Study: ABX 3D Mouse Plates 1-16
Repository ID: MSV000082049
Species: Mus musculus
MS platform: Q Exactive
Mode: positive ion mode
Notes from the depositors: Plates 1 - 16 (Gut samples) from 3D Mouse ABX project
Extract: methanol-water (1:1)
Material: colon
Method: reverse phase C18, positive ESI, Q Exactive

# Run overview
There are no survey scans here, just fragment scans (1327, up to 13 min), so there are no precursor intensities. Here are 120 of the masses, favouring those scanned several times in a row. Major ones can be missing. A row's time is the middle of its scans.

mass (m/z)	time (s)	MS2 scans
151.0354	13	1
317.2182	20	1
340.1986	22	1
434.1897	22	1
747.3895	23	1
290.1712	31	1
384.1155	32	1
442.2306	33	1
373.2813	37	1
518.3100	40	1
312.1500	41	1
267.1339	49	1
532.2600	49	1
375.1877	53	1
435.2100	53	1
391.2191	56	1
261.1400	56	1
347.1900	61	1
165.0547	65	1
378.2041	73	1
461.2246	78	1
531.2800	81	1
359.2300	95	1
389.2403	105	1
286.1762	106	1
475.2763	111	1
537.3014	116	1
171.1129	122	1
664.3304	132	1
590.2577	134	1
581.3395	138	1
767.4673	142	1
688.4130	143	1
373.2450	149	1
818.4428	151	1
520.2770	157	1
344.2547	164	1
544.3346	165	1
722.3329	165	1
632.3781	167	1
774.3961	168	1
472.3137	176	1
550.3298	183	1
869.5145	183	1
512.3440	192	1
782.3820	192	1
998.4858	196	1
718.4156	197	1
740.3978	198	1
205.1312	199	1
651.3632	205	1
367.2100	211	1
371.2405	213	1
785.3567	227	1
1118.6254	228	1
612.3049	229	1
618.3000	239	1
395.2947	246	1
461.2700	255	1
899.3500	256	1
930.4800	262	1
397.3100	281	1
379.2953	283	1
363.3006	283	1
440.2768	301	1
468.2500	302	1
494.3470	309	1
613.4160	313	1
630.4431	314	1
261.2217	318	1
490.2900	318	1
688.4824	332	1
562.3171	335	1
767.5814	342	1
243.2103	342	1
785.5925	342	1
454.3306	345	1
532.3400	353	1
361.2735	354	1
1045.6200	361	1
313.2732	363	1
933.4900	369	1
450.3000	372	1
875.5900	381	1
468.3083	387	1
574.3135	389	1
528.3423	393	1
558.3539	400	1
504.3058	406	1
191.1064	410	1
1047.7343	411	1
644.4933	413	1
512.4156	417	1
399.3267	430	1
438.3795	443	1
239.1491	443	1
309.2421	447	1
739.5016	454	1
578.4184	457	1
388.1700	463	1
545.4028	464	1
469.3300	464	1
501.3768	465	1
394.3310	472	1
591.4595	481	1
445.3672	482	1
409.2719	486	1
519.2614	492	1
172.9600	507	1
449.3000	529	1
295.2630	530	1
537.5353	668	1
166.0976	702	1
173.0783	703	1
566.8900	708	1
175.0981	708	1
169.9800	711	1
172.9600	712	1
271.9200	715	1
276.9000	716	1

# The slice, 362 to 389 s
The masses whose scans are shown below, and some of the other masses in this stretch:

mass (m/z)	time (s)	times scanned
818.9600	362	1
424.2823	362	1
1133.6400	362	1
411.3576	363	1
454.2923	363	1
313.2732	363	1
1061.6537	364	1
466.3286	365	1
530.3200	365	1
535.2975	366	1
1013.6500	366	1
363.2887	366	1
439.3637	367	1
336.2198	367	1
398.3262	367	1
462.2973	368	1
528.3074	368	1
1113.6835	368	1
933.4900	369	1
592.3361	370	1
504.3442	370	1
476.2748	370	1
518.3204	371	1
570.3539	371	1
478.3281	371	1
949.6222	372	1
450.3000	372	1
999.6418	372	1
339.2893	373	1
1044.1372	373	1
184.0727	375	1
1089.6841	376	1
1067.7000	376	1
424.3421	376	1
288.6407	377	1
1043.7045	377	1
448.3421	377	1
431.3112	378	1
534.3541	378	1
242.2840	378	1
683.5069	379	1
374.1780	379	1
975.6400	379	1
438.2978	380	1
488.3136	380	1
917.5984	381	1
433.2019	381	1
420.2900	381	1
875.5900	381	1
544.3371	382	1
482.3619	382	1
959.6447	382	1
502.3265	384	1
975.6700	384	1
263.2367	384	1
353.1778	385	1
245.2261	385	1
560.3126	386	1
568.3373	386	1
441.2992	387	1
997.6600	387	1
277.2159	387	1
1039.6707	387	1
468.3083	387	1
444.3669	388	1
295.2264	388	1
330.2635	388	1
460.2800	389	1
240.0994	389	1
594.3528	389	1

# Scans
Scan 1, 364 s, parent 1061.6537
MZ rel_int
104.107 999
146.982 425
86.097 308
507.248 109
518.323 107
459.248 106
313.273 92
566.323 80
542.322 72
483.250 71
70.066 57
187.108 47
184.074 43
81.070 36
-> Best ion formula, uncertain: C52H100N2NaO14P2+.
Peaks:
  313.273 = C19H37O3+
  187.108 = C8H15N2O3+
  146.982 = C2H5NaO4P+
  104.107 = C5H14NO+
  86.097 = C5H12N+
  70.066 = C4H8N+

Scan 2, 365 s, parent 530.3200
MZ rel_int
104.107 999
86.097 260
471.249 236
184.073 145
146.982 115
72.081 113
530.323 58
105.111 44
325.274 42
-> A weak lead: LPC 17:1, C25H50NO7P, [M+Na]+.
Peaks:
  530.323 = precursor
  471.249 = C22H41NaO7P+
  325.274 = C20H37O3+
  146.982 = C2H5NaO4P+
  104.107 = C5H14NO+
  86.097 = C5H12N+
  72.081 = C4H10N+

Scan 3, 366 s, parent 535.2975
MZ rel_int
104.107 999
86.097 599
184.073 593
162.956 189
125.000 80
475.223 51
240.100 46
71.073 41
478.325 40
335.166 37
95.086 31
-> A weak lead: LPC 16:0 or its isomer PC O-16:0, C24H50NO7P, [M+K]+. The selected precursor is its M+1 isotope peak.

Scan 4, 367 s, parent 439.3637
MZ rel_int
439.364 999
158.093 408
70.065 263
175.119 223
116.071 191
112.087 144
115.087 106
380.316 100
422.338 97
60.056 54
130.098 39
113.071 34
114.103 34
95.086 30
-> A weak lead: FA 18:1 amide of arginine, C24H46N4O3, [M+H]+.
Peaks:
  439.364 = precursor
  422.338 = C24H44N3O3+
  380.316 = C23H42NO3+
  175.119 = C6H15N4O2+
  158.093 = C6H12N3O2+
  130.098 = C5H12N3O+
  116.071 = C5H10NO2+
  115.087 = C5H11N2O+
  114.103 = C5H12N3+
  113.071 = C5H9N2O+
  112.087 = C5H10N3+
  95.086 = C7H11+
  70.065 = C4H8N+

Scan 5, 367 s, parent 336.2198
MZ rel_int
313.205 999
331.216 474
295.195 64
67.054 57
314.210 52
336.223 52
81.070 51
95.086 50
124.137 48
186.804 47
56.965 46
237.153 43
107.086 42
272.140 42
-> By mass alone: 81.070 C6H9+, 67.054 C5H7+.

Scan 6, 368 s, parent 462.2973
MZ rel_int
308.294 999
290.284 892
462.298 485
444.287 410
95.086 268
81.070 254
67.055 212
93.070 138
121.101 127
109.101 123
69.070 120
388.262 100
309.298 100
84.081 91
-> Likely the lipid LPE O-18:3 (C23H44NO6P, [M+H]+).
Peaks:
  462.298 = precursor
  444.287 = C23H43NO5P+
  388.262 = C20H39NO4P+
  308.294 = C20H38NO+
  290.284 = C20H36N+
  121.101 = C9H13+
  109.101 = C8H13+
  95.086 = C7H11+
  93.070 = C7H9+
  84.081 = C5H10N+
  81.070 = C6H9+
  69.070 = C5H9+
  67.055 = C5H7+

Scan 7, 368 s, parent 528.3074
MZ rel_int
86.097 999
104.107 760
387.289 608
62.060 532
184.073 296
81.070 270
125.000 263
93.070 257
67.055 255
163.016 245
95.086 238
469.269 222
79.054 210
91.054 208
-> Best ion formula, uncertain: C27H47NO7P+.
Peaks:
  387.289 = C25H39O3+
  184.073 = C5H15NO4P+
  163.016 = C5H8O4P+
  125.000 = C2H6O4P+
  104.107 = C5H14NO+
  95.086 = C7H11+
  93.070 = C7H9+
  91.054 = C7H7+
  86.097 = C5H12N+
  81.070 = C6H9+
  79.054 = C6H7+
  67.055 = C5H7+
  62.060 = C2H8NO+

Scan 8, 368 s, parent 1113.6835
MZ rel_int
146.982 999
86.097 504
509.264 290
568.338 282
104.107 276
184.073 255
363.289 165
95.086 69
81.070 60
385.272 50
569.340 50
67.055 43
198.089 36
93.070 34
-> Best ion formula, uncertain: C56H104N2NaO14P2+. Class: Glycerophospholipids.
Peaks:
  146.982 = C2H5NaO4P+
  104.107 = C5H14NO+
  95.086 = C7H11+
  86.097 = C5H12N+
  81.070 = C6H9+
  67.055 = C5H7+

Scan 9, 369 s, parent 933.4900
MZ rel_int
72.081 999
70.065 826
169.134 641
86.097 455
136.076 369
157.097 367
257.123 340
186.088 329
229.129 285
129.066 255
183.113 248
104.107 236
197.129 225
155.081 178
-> By mass alone: 157.097 C7H13N2O2+, 136.076 C8H10NO+, 129.066 C5H9N2O2+, 104.107 C5H14NO+, 86.097 C5H12N+, 72.081 C4H10N+, 70.065 C4H8N+. Often a marker: 136.076 (tyrosine immonium), 104.107 (choline), 86.097 (leucine or isoleucine immonium); isomers are possible.

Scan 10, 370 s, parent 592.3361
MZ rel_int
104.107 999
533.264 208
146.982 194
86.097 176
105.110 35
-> A weak lead: LPC 22:5, C30H52NO7P, [M+Na]+.
Peaks:
  533.264 = C27H43NaO7P+
  146.982 = C2H5NaO4P+
  104.107 = C5H14NO+
  86.097 = C5H12N+

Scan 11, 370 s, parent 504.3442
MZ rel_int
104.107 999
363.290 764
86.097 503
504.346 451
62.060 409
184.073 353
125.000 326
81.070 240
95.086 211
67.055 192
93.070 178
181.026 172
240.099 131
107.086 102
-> A weak lead: LPC O-18:3, C26H50NO6P, [M+H]+.
Peaks:
  504.346 = precursor
  363.290 = C23H39O3+
  240.099 = C8H19NO5P+
  184.073 = C5H15NO4P+
  181.026 = C5H10O5P+
  125.000 = C2H6O4P+
  107.086 = C8H11+
  104.107 = C5H14NO+
  95.086 = C7H11+
  93.070 = C7H9+
  86.097 = C5H12N+
  81.070 = C6H9+
  67.055 = C5H7+
  62.060 = C2H8NO+

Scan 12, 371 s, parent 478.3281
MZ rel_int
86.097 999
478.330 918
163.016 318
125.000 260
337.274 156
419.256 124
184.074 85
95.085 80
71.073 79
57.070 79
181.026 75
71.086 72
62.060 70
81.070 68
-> Likely the lipid LPC 16:0 (C24H50NO7P, [M+H-H2O]+).
Peaks:
  478.330 = precursor
  419.256 = C21H40O6P+
  337.274 = C21H37O3+
  184.074 = C5H15NO4P+
  181.026 = C5H10O5P+
  163.016 = C5H8O4P+
  125.000 = C2H6O4P+
  95.085 = C7H11+
  86.097 = C5H12N+
  81.070 = C6H9+
  71.086 = C5H11+
  62.060 = C2H8NO+
  57.070 = C4H9+

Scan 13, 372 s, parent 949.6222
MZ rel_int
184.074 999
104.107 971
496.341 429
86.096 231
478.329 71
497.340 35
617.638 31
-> By mass alone: 104.107 C5H14NO+, 86.096 C5H12N+. Often a marker: 104.107 (choline); isomers are possible.

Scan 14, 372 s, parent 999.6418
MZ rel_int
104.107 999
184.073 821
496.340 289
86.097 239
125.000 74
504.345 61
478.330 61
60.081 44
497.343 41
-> By mass alone: 104.107 C5H14NO+, 86.097 C5H12N+. Often a marker: 104.107 (choline); isomers are possible.

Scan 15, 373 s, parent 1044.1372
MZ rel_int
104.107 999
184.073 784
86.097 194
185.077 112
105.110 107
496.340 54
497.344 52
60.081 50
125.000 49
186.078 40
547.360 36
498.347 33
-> By mass alone: 104.107 C5H14NO+, 86.097 C5H12N+. Often a marker: 104.107 (choline); isomers are possible.

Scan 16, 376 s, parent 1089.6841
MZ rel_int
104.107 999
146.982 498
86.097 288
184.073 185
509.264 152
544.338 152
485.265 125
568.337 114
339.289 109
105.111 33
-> Best ion formula, uncertain: C54H104N2NaO14P2+.
Peaks:
  146.982 = C2H5NaO4P+
  104.107 = C5H14NO+
  86.097 = C5H12N+

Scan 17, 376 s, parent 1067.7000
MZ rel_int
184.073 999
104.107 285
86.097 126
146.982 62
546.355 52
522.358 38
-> A weak lead: LPC 19:2, C27H52NO7P, [2M+H]+. This ion alone may not settle the call.
Peaks:
  184.073 = C5H15NO4P+
  104.107 = C5H14NO+
  86.097 = C5H12N+

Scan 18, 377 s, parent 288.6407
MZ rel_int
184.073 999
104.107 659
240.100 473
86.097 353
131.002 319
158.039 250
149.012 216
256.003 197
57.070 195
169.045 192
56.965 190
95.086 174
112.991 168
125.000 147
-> By mass alone: 86.097 C5H12N+, 57.070 C4H9+.

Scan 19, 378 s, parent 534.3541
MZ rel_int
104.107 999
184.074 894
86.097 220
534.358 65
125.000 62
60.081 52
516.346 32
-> Comes out with scan 17, and the two masses fit one molecule, C27H52NO7P, as [2M+H]+ there and [M+H]+ here. LPC 19:2, C27H52NO7P, [M+H]+; lysophosphatidylcholine by its class-specific fragments.
Peaks:
  534.358 = precursor
  184.074 = C5H15NO4P+
  125.000 = C2H6O4P+
  104.107 = C5H14NO+
  86.097 = C5H12N+
  60.081 = C3H10N+

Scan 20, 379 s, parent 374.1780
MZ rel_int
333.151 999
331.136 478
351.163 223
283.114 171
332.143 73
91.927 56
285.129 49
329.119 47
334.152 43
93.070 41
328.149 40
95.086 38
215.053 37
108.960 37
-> Reads as metal adduct ion.

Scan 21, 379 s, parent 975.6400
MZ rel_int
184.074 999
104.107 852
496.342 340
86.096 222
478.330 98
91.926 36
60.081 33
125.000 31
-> By mass alone: 104.107 C5H14NO+, 86.096 C5H12N+. Often a marker: 104.107 (choline); isomers are possible.

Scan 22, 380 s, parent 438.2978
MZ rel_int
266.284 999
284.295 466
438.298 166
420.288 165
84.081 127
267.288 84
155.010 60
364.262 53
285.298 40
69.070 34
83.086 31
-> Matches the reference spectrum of LPE O-16:1: C21H44NO6P, ion [M+H]+.
Peaks:
  438.298 = precursor
  420.288 = C21H43NO5P+
  364.262 = C18H39NO4P+
  284.295 = C18H38NO+
  266.284 = C18H36N+
  155.010 = C3H8O5P+
  84.081 = C5H10N+
  83.086 = C6H11+

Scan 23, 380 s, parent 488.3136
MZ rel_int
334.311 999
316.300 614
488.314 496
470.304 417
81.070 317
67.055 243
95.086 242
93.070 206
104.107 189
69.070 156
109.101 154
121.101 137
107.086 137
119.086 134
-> Likely formula C25H46NO6P ([M+H]+, ion C25H47NO6P+).
Ranked candidates for C25H46NO6P [M+H]+:
  CCCCCC=CCC=CCC=CCC=CCCCCNCCOP(=O)(O)OCC(O)CO (in silico), p=0.14
  CCCCCC=CCC=CCCCCCCCCC#COCC(O)COP(=O)(O)OCCN, p=0.06
  none of these, p=0.80
Peaks:
  488.314 = precursor
  470.304 = C25H45NO5P+
  334.311 = C22H40NO+
  316.300 = C22H38N+
  121.101 = C9H13+
  119.086 = C9H11+
  109.101 = C8H13+
  107.086 = C8H11+
  104.107 = C5H14NO+
  95.086 = C7H11+
  93.070 = C7H9+
  81.070 = C6H9+
  69.070 = C5H9+
  67.055 = C5H7+

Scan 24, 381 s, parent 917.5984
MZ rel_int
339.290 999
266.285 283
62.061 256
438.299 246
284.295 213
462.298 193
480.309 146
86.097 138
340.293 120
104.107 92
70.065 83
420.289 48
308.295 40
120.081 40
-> Best ion formula, uncertain: C44H91N2O13P2+. This ion alone may not settle the call.
Peaks:
  480.309 = C23H47NO7P+
  462.298 = C23H45NO6P+
  339.290 = C21H39O3+
  308.295 = C20H38NO+
  284.295 = C18H38NO+
  266.285 = C18H36N+
  104.107 = C5H14NO+
  86.097 = C5H12N+
  70.065 = C4H8N+
  62.061 = C2H8NO+

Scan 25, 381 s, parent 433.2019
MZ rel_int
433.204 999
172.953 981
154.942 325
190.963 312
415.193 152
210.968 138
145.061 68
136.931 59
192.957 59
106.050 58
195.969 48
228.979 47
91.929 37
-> Losses from the precursor: H2O to 415.193. By mass alone: 145.061 C5H9N2O3+, 106.050 C3H8NO3+.

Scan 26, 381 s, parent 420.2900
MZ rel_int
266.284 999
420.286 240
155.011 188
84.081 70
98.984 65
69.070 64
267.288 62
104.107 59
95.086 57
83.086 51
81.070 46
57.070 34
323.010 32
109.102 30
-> Tentative formulas, best first: C28H38NO2+, score 0.78. Assuming C28H38NO2+: fragment formulas: 104.107 C5H14NO+, 95.086 C7H11+, 84.081 C5H10N+, 83.086 C6H11+, 81.070 C6H9+, 69.070 C5H9+.

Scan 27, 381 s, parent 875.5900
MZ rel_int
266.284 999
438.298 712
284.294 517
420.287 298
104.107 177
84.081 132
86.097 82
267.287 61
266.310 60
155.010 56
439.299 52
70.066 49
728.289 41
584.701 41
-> Appears at about the same time as scan 22, and together they fit one molecule, C21H44NO6P, as [M+H]+ there and [2M+H]+ here. So this ion is probably C42H89N2O12P2+.
Peaks:
  438.298 = C21H45NO6P+
  420.287 = C21H43NO5P+
  284.294 = C18H38NO+
  266.284 = C18H36N+
  155.010 = C3H8O5P+
  104.107 = C5H14NO+
  86.097 = C5H12N+
  84.081 = C5H10N+
  70.066 = C4H8N+

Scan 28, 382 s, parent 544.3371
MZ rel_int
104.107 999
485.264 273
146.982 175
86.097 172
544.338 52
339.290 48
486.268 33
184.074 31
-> LPC 18:1, C26H52NO7P, [M+Na]+ (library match).
Peaks:
  544.338 = precursor
  485.264 = C23H43NaO7P+
  339.290 = C21H39O3+
  146.982 = C2H5NaO4P+
  104.107 = C5H14NO+
  86.097 = C5H12N+

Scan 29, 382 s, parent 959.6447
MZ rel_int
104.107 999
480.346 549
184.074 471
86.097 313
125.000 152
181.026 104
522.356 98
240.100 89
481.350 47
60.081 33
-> By mass alone: 104.107 C5H14NO+, 86.097 C5H12N+. Often a marker: 104.107 (choline); isomers are possible.

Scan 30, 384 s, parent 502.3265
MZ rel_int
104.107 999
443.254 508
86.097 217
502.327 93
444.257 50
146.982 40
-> Likely formula C24H50NO6P ([M+Na]+, ion C24H50NNaO6P+). Class: Glycerophospholipids.
Peaks:
  502.327 = precursor
  443.254 = C21H41NaO6P+
  104.107 = C5H14NO+
  86.097 = C5H12N+

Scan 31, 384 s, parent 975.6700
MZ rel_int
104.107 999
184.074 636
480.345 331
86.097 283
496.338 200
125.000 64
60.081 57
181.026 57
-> By mass alone: 104.107 C5H14NO+, 86.097 C5H12N+, 60.081 C3H10N+. Often a marker: 104.107 (choline); isomers are possible.

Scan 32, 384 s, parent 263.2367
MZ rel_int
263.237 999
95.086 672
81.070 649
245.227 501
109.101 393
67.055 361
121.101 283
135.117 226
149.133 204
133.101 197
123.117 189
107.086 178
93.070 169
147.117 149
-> Composition C18H31O+; not identified further.
Peaks:
  263.237 = precursor
  245.227 = C18H29+
  149.133 = C11H17+
  147.117 = C11H15+
  135.117 = C10H15+
  133.101 = C10H13+
  123.117 = C9H15+
  121.101 = C9H13+
  109.101 = C8H13+
  107.086 = C8H11+
  95.086 = C7H11+
  93.070 = C7H9+
  81.070 = C6H9+
  67.055 = C5H7+

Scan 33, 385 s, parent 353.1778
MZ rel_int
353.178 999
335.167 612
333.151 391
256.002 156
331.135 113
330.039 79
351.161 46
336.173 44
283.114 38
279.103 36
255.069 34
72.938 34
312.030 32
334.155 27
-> Tentative formulas, best first: C20H22FN4O+, score 0.48. Losses from the precursor: H2O to 335.167.

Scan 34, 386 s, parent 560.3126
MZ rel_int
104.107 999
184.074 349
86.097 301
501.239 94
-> Comes out with scan 28, and together they fit one molecule, C26H52NO7P, as [M+Na]+ there and [M+K]+ here. Likely the lipid LPC 18:1 (C26H52NO7P, [M+K]+).
Peaks:
  501.239 = C23H43KO7P+
  104.107 = C5H14NO+
  86.097 = C5H12N+

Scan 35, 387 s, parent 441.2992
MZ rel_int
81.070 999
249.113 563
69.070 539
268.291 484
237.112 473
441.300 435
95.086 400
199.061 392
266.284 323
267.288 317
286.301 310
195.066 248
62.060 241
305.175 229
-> Likely formula C28H40O4 ([M+H]+, ion C28H41O4+). This scan alone may not settle the call.
Ranked candidates for C28H40O4 [M+H]+:
  CC(C)=CCCC(C)=CCC1(CC=C(C)C)C(=O)C(CC=C(C)C)=C(O)C(C(=O)O)=C1C, p=0.04
  CC(=O)C1=C(O)C2(CC=C(C)C)CC(CC=C(C)C)C(C)(C)C(CC=C(C)C)(C1=O)C2=O, p=0.03
  CC(C)=CCC(=O)C1=C(O)C2(C)CC(CC=C(C)C)C(C)(C)C(CC=C(C)C)(C1=O)C2=O, p=0.03
  CC(=O)c1c(O)cc(OCC=C(C)CCC=C(C)C)c(CC=C(C)CCC=C(C)C)c1O, p=0.03
  none of these, p=0.87
Peaks:
  441.300 = precursor
  305.175 = C18H25O4+
  249.113 = C14H17O4+
  237.112 = C13H17O4+
  195.066 = C10H11O4+
  95.086 = C7H11+
  81.070 = C6H9+
  69.070 = C5H9+

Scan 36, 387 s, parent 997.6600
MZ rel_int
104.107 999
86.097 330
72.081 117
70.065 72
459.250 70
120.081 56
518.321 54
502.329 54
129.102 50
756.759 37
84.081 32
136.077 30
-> By mass alone: 120.081 C8H10N+, 104.107 C5H14NO+, 86.097 C5H12N+, 72.081 C4H10N+, 70.065 C4H8N+. Often a marker: 104.107 (choline), 86.097 (leucine or isoleucine immonium); isomers are possible.

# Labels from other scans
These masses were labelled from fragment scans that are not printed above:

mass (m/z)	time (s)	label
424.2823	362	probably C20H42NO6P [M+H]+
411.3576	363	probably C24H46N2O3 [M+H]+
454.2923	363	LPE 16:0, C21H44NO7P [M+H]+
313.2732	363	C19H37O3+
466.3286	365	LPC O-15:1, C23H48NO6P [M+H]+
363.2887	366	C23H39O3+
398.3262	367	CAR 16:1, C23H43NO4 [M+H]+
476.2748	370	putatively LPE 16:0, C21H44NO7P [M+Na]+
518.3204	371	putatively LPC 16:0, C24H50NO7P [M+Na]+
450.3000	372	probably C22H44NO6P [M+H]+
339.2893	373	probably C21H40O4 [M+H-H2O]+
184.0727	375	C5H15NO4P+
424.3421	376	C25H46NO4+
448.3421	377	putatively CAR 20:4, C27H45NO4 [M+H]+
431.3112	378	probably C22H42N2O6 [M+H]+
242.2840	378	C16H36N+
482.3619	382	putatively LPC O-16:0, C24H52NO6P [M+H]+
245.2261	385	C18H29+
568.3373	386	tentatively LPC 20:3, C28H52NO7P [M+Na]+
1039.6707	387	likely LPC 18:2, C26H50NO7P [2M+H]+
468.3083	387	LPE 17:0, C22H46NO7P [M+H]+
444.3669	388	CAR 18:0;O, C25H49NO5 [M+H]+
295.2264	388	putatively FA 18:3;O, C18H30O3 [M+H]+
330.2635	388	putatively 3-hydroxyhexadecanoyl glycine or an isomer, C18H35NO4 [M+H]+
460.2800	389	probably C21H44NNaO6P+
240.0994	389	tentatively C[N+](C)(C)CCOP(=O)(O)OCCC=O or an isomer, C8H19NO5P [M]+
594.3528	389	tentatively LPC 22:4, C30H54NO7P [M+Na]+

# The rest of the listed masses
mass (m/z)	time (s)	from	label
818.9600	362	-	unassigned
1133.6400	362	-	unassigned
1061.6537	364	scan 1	tentatively C52H100N2NaO14P2+
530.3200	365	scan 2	tentatively LPC 17:1, C25H50NO7P [M+Na]+, often an added standard
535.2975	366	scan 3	perhaps an isotope peak of C24H50KNO7P+
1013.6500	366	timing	probably [2M+Na]+ of the molecule that gives 518.3204 (putatively LPC 16:0)
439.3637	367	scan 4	tentatively FA 18:1 amide of arginine, C24H46N4O3 [M+H]+
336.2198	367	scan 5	unassigned
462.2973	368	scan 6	likely LPE O-18:3, C23H44NO6P [M+H]+
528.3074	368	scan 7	tentatively C27H47NO7P+
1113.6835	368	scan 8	tentatively C56H104N2NaO14P2+
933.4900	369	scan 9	unassigned
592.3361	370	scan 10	tentatively LPC 22:5, C30H52NO7P [M+Na]+
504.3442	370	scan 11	tentatively LPC O-18:3, C26H50NO6P [M+H]+
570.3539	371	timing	probably [M+H]+ of the molecule that gives 592.3361 (tentatively LPC 22:5)
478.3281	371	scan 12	likely LPC 16:0, C24H50NO7P [M+H-H2O]+
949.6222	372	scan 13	unassigned
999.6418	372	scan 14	unassigned
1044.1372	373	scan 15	unassigned
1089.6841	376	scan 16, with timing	probably [2M+Na]+ of the molecule that gives 534.3541 (LPC 19:2)
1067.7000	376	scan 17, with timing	probably [2M+H]+ of the molecule that gives 534.3541 (LPC 19:2)
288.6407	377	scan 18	unassigned
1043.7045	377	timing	probably [2M+H]+ of the molecule that gives 544.3371 (putatively LPC 18:1)
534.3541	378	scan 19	LPC 19:2, C27H52NO7P [M+H]+
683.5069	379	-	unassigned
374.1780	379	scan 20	probably a metal adduct ion
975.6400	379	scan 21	unassigned
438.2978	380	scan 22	putatively LPE O-16:1, C21H44NO6P [M+H]+
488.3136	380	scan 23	probably C25H46NO6P [M+H]+
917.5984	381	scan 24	tentatively C44H91N2O13P2+
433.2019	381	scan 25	unassigned
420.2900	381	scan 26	unassigned
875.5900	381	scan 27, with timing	probably [2M+H]+ of the molecule that gives 438.2978 (putatively LPE O-16:1)
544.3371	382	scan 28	putatively LPC 18:1, C26H52NO7P [M+Na]+
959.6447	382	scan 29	unassigned
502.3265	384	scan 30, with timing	probably C24H50NO6P [M+Na]+, though it may just be [M+H-H2O]+ of the molecule that gives 1039.6707 (likely LPC 18:2)
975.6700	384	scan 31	unassigned
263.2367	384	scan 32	C18H31O+
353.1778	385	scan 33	unassigned
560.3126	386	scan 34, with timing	probably [M+K]+ of the molecule that gives 544.3371 (putatively LPC 18:1)
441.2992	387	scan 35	probably C28H40O4 [M+H]+
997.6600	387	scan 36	unassigned
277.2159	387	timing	probably [M+H-H2O]+ of the molecule that gives 295.2264 (putatively FA 18:3;O)

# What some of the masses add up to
- At 370 s, 2 masses probably come from one molecule, tentatively LPC 22:5 (C30H52NO7P): 592.3361 [M+Na]+ and 570.3539 [M+H]+.
- At 371 s, 2 masses probably come from one molecule, putatively LPC 16:0 (C24H50NO7P): 518.3204 [M+Na]+ and 1013.6500 [2M+Na]+.
- At 378 s, 3 masses probably come from one molecule, LPC 19:2 (C27H52NO7P): 534.3541 [M+H]+, 1067.7000 [2M+H]+ and 1089.6841 [2M+Na]+.
- At 380 s, 2 masses probably come from one molecule, putatively LPE O-16:1 (C21H44NO6P): 438.2978 [M+H]+ and 875.5900 [2M+H]+.
- At 382 s, 3 masses probably come from one molecule, putatively LPC 18:1 (C26H52NO7P): 544.3371 [M+Na]+, 560.3126 [M+K]+ and 1043.7045 [2M+H]+.
- At 388 s, 2 masses probably come from one molecule, putatively FA 18:3;O (C18H30O3): 295.2264 [M+H]+ and 277.2159 [M+H-H2O]+.